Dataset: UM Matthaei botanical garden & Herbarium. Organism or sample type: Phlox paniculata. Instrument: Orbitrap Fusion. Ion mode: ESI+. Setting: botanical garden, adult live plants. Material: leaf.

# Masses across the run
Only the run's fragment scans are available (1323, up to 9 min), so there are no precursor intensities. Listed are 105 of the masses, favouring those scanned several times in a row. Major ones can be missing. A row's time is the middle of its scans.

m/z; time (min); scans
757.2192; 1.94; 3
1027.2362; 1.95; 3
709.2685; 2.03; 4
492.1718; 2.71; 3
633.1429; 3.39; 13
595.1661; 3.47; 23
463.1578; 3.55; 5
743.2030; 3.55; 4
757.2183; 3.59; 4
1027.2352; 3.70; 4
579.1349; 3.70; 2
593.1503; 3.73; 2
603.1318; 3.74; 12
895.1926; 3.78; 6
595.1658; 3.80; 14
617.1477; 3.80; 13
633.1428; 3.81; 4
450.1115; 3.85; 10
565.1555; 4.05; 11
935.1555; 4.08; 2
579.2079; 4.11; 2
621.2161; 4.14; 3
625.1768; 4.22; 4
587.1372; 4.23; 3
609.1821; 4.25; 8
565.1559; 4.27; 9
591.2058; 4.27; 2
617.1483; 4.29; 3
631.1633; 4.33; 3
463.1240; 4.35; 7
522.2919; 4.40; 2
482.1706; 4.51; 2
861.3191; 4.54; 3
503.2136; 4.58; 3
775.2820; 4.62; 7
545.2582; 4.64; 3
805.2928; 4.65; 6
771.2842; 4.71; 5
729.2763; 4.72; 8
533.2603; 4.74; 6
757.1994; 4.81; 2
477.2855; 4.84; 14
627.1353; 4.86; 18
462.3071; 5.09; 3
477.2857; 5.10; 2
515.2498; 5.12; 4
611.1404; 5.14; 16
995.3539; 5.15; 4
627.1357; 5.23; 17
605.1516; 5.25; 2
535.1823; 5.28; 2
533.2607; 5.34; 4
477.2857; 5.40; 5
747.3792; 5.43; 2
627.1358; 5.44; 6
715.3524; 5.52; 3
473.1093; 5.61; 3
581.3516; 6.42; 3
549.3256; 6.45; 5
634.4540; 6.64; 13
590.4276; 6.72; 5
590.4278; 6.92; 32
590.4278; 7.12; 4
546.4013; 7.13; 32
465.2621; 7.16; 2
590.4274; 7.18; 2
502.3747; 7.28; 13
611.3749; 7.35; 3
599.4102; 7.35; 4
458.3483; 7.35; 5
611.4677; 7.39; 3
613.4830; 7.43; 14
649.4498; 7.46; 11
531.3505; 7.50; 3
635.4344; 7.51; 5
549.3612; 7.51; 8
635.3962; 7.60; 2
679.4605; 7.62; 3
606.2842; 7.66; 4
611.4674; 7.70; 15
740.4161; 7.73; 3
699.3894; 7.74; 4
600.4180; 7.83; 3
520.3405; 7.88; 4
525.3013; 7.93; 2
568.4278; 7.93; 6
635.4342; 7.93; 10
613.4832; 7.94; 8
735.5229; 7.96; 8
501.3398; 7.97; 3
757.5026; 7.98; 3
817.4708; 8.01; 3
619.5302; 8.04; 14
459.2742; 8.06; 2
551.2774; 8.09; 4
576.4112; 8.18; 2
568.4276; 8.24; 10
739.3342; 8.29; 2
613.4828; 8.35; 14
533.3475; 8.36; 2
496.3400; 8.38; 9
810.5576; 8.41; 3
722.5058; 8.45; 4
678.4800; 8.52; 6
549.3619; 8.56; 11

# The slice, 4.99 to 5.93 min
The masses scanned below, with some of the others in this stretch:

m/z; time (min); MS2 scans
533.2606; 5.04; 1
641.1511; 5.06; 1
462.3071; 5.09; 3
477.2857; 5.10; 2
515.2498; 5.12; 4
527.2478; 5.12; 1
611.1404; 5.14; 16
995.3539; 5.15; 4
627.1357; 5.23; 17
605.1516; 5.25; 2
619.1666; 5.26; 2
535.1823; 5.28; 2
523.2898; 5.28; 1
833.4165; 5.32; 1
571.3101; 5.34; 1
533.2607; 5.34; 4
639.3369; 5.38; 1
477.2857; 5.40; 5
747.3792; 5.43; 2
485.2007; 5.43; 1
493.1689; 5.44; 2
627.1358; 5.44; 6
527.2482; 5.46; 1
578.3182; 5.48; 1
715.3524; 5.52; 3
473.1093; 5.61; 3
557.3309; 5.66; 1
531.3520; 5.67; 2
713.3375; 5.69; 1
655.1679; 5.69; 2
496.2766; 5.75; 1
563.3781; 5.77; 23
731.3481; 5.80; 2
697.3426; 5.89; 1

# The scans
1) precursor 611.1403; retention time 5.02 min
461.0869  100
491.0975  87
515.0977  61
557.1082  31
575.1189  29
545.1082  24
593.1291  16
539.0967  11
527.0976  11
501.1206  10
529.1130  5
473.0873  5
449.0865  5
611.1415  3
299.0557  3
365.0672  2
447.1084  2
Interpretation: Assigned product ions: 575.1189 C30H23O12+, 557.1082 C30H21O11+, 545.1082 C29H21O11+, 515.0977 C28H19O10+, 491.0975 C26H19O10+, 461.0869 C25H17O9+. Ion C30H27O14+, likely [M+H]+ of C30H26O14; structure open.

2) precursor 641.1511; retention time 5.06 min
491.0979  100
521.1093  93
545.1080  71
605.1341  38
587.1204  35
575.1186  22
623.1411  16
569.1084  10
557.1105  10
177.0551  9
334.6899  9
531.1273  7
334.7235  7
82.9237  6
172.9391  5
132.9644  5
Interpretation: Precursor loses H2O to 623.1411, 3 H2O to 587.1204. Assigned product ions: 521.1093 C27H21O11+, 491.0979 C26H19O10+. Ion C31H29O15+, likely [M+H]+ of C31H28O15; structure open.

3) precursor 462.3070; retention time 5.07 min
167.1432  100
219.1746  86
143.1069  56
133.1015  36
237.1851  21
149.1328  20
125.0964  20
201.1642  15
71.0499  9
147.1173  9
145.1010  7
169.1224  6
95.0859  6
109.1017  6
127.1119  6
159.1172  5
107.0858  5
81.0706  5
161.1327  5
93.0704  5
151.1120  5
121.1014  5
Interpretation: Assigned product ions: 219.1746 C15H23O+, 167.1432 C11H19O+, 143.1069 C8H15O2+. Ion C23H44NO8+, likely [M+NH4]+ of C23H40O8; structure open.

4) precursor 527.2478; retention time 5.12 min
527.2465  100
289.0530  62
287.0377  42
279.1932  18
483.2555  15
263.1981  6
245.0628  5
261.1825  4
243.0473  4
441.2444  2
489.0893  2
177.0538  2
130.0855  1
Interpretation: Peaks explained: 289.0530 C9H14NaO9+, 287.0377 C9H12NaO9+. Ion C24H40NaO11+, likely [M+Na]+ of C24H40O11; structure open.

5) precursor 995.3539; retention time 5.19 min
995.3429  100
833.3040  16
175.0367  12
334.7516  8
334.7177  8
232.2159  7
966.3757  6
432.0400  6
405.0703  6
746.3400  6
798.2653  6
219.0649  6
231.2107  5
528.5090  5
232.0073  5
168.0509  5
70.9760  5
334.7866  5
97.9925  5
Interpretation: Precursor loses C6H10O5 to 833.3040. Ion C48H60NaO21+, likely [M+Na]+ of C48H60O21; structure open. A better scan would help confirm this.

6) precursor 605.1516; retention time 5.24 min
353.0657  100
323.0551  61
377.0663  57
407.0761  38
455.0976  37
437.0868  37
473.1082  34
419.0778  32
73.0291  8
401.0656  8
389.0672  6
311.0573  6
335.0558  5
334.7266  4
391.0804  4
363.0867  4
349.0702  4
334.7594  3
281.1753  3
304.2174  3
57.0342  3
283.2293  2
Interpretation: Precursor loses C5H8O4 to 473.1082. Fragment formulas: 455.0976 C23H19O10+, 437.0868 C23H17O9+, 407.0761 C22H15O8+, 377.0663 C21H13O7+, 353.0657 C19H13O7+, 323.0551 C18H11O6+. Ion C28H29O15+, likely [M+H]+ of C28H28O15; structure open.

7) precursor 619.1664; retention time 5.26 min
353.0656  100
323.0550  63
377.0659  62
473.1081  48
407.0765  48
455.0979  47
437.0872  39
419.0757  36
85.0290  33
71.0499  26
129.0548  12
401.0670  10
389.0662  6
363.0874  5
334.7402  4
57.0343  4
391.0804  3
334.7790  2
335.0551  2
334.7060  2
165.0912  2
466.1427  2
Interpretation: Precursor loses C6H10O4 to 473.1081. Fragment formulas: 473.1081 C23H21O11+, 377.0659 C21H13O7+, 353.0656 C19H13O7+, 323.0550 C18H11O6+. Ion C29H31O15+, likely [M+H]+ of C29H30O15; structure open.

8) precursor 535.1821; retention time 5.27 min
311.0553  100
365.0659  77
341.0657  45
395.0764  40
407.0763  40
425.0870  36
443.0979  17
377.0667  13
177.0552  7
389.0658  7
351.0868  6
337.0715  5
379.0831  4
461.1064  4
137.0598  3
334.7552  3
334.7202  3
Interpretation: Best ion formula, uncertain: C26H31O12+. A better scan would help confirm this. Much of the strong signal is not assigned to this ion.

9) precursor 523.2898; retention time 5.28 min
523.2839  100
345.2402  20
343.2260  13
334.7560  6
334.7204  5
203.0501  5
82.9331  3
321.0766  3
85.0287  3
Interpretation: Precursor loses C6H12O6 to 343.2260. Small ions: 85.0287 C4H5O2+. No confident formula. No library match.

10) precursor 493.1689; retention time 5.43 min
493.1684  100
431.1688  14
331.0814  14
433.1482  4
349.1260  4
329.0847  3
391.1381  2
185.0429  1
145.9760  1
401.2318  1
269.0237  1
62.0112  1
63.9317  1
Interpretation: Precursor loses C2H4O2 to 433.1482. Best ion formula, uncertain: C22H30NaO11+. A better scan would help confirm this.

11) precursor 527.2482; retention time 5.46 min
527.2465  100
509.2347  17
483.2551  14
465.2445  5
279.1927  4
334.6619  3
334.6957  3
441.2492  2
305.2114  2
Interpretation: Precursor loses C3H2O3 to 441.2492. Assigned ions: 509.2347 C24H38NaO10+, 483.2551 C23H40NaO9+. Ion C24H40NaO11+, likely [M+Na]+ of C24H40O11; structure open.

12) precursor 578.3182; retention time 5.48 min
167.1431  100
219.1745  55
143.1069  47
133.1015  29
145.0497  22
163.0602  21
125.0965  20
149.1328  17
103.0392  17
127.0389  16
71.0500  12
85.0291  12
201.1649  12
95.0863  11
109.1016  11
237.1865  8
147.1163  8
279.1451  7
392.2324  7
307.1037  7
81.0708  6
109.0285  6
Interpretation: Assigned ions: 219.1745 C15H23O+, 167.1431 C11H19O+, 163.0602 C6H11O5+, 145.0497 C6H9O4+, 143.1069 C8H15O2+, 133.1015 C10H13+. Best ion formula, uncertain: C27H48NO12+.

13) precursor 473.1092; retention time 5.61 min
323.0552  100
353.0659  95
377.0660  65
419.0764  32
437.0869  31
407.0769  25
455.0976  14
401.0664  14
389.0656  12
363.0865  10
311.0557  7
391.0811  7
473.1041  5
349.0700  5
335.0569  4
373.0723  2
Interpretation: Precursor loses H2O to 455.0976, 2 H2O to 437.0869, 3 H2O to 419.0764. Peaks explained: 377.0660 C21H13O7+, 353.0659 C19H13O7+, 323.0552 C18H11O6+. Ion C23H21O11+, likely [M+H]+ of C23H20O11; structure open.

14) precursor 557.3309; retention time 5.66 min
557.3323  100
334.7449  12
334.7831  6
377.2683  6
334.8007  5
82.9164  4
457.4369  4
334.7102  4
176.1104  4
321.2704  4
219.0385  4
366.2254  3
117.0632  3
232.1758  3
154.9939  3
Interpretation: Precursor loses C6H12O6 to 377.2683. Best ion formula, uncertain: C29H49O10+. A better scan would help confirm this.

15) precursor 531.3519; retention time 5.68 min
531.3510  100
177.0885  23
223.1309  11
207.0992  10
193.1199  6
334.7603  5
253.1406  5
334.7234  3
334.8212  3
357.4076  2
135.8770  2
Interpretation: Best ion formula, uncertain: C28H51O9+. This ion alone may not settle the call.

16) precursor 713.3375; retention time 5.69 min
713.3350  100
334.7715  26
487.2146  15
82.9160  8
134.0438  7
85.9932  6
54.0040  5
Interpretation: The ion is C35H53O15+. A better scan would help confirm this.

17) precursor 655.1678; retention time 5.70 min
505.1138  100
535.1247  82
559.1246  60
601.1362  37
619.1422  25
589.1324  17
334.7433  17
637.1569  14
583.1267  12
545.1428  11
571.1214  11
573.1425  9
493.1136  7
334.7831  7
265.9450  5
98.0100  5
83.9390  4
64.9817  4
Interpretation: Precursor loses H2O to 637.1569, 3 H2O to 601.1362. Assigned product ions: 535.1247 C28H23O11+, 505.1138 C27H21O10+. Ion C32H31O15+, likely [M+H]+ of C32H30O15; structure open.

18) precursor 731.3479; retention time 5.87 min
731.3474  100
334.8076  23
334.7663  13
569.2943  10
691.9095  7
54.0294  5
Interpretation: Precursor loses C6H10O5 to 569.2943. Best ion formula, uncertain: C35H55O16+. This ion alone may not settle the call.

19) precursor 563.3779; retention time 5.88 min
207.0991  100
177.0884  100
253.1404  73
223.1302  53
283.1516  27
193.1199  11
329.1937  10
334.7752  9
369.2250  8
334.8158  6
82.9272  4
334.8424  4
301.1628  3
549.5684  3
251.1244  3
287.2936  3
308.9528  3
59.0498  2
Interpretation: Tentative formulas, best first: C27H56NaO10+, score 0.28. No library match.

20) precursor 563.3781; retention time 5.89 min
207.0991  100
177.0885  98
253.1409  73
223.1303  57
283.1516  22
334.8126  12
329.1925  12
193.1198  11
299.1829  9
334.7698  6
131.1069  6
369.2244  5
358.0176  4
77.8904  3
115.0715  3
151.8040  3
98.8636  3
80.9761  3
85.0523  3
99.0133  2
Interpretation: Small ions: 131.1069 C7H15O2+. Tentative formulas, best first: C27H56NaO10+, score 0.10. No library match.

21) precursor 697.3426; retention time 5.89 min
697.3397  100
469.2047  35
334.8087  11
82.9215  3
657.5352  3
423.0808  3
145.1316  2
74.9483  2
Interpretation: Tentatively the lipid MGDG 24:4;O4 (C33H54O14, [M+Na]+). This ion alone may not settle the call.

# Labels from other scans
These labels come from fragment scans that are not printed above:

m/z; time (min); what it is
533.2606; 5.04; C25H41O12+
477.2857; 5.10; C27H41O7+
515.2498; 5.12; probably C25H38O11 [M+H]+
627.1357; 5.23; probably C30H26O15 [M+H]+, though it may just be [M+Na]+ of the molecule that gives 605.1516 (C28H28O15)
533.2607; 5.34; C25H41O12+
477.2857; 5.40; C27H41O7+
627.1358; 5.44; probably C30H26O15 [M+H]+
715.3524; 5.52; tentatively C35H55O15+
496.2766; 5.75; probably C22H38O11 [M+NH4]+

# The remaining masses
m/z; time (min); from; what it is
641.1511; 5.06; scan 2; probably C31H28O15 [M+H]+
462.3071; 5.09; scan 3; probably C23H40O8 [M+NH4]+
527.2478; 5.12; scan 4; probably C24H40O11 [M+Na]+
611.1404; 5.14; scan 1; probably C30H26O14 [M+H]+
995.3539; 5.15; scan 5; probably C48H60O21 [M+Na]+
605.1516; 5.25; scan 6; probably C28H28O15 [M+H]+
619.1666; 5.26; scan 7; probably C29H30O15 [M+H]+
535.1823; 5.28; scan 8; tentatively C26H31O12+ (the spectrum may be mixed)
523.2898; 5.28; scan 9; unlabelled
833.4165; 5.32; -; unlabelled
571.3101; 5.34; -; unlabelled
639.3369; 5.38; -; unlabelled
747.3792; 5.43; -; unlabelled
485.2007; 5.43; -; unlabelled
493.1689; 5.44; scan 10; tentatively C22H30NaO11+
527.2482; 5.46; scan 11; probably C24H40O11 [M+Na]+
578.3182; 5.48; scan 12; tentatively C27H48NO12+
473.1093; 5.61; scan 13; probably C23H20O11 [M+H]+
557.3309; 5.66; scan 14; tentatively C29H49O10+
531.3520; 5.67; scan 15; tentatively C28H51O9+
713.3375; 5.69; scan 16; probably C35H53O15+
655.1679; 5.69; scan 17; probably C32H30O15 [M+H]+
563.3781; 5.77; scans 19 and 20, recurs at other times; unlabelled (perhaps background, or a peak's tail)
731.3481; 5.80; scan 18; tentatively C35H55O16+
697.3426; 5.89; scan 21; tentatively MGDG 24:4;O4, C33H54O14 [M+Na]+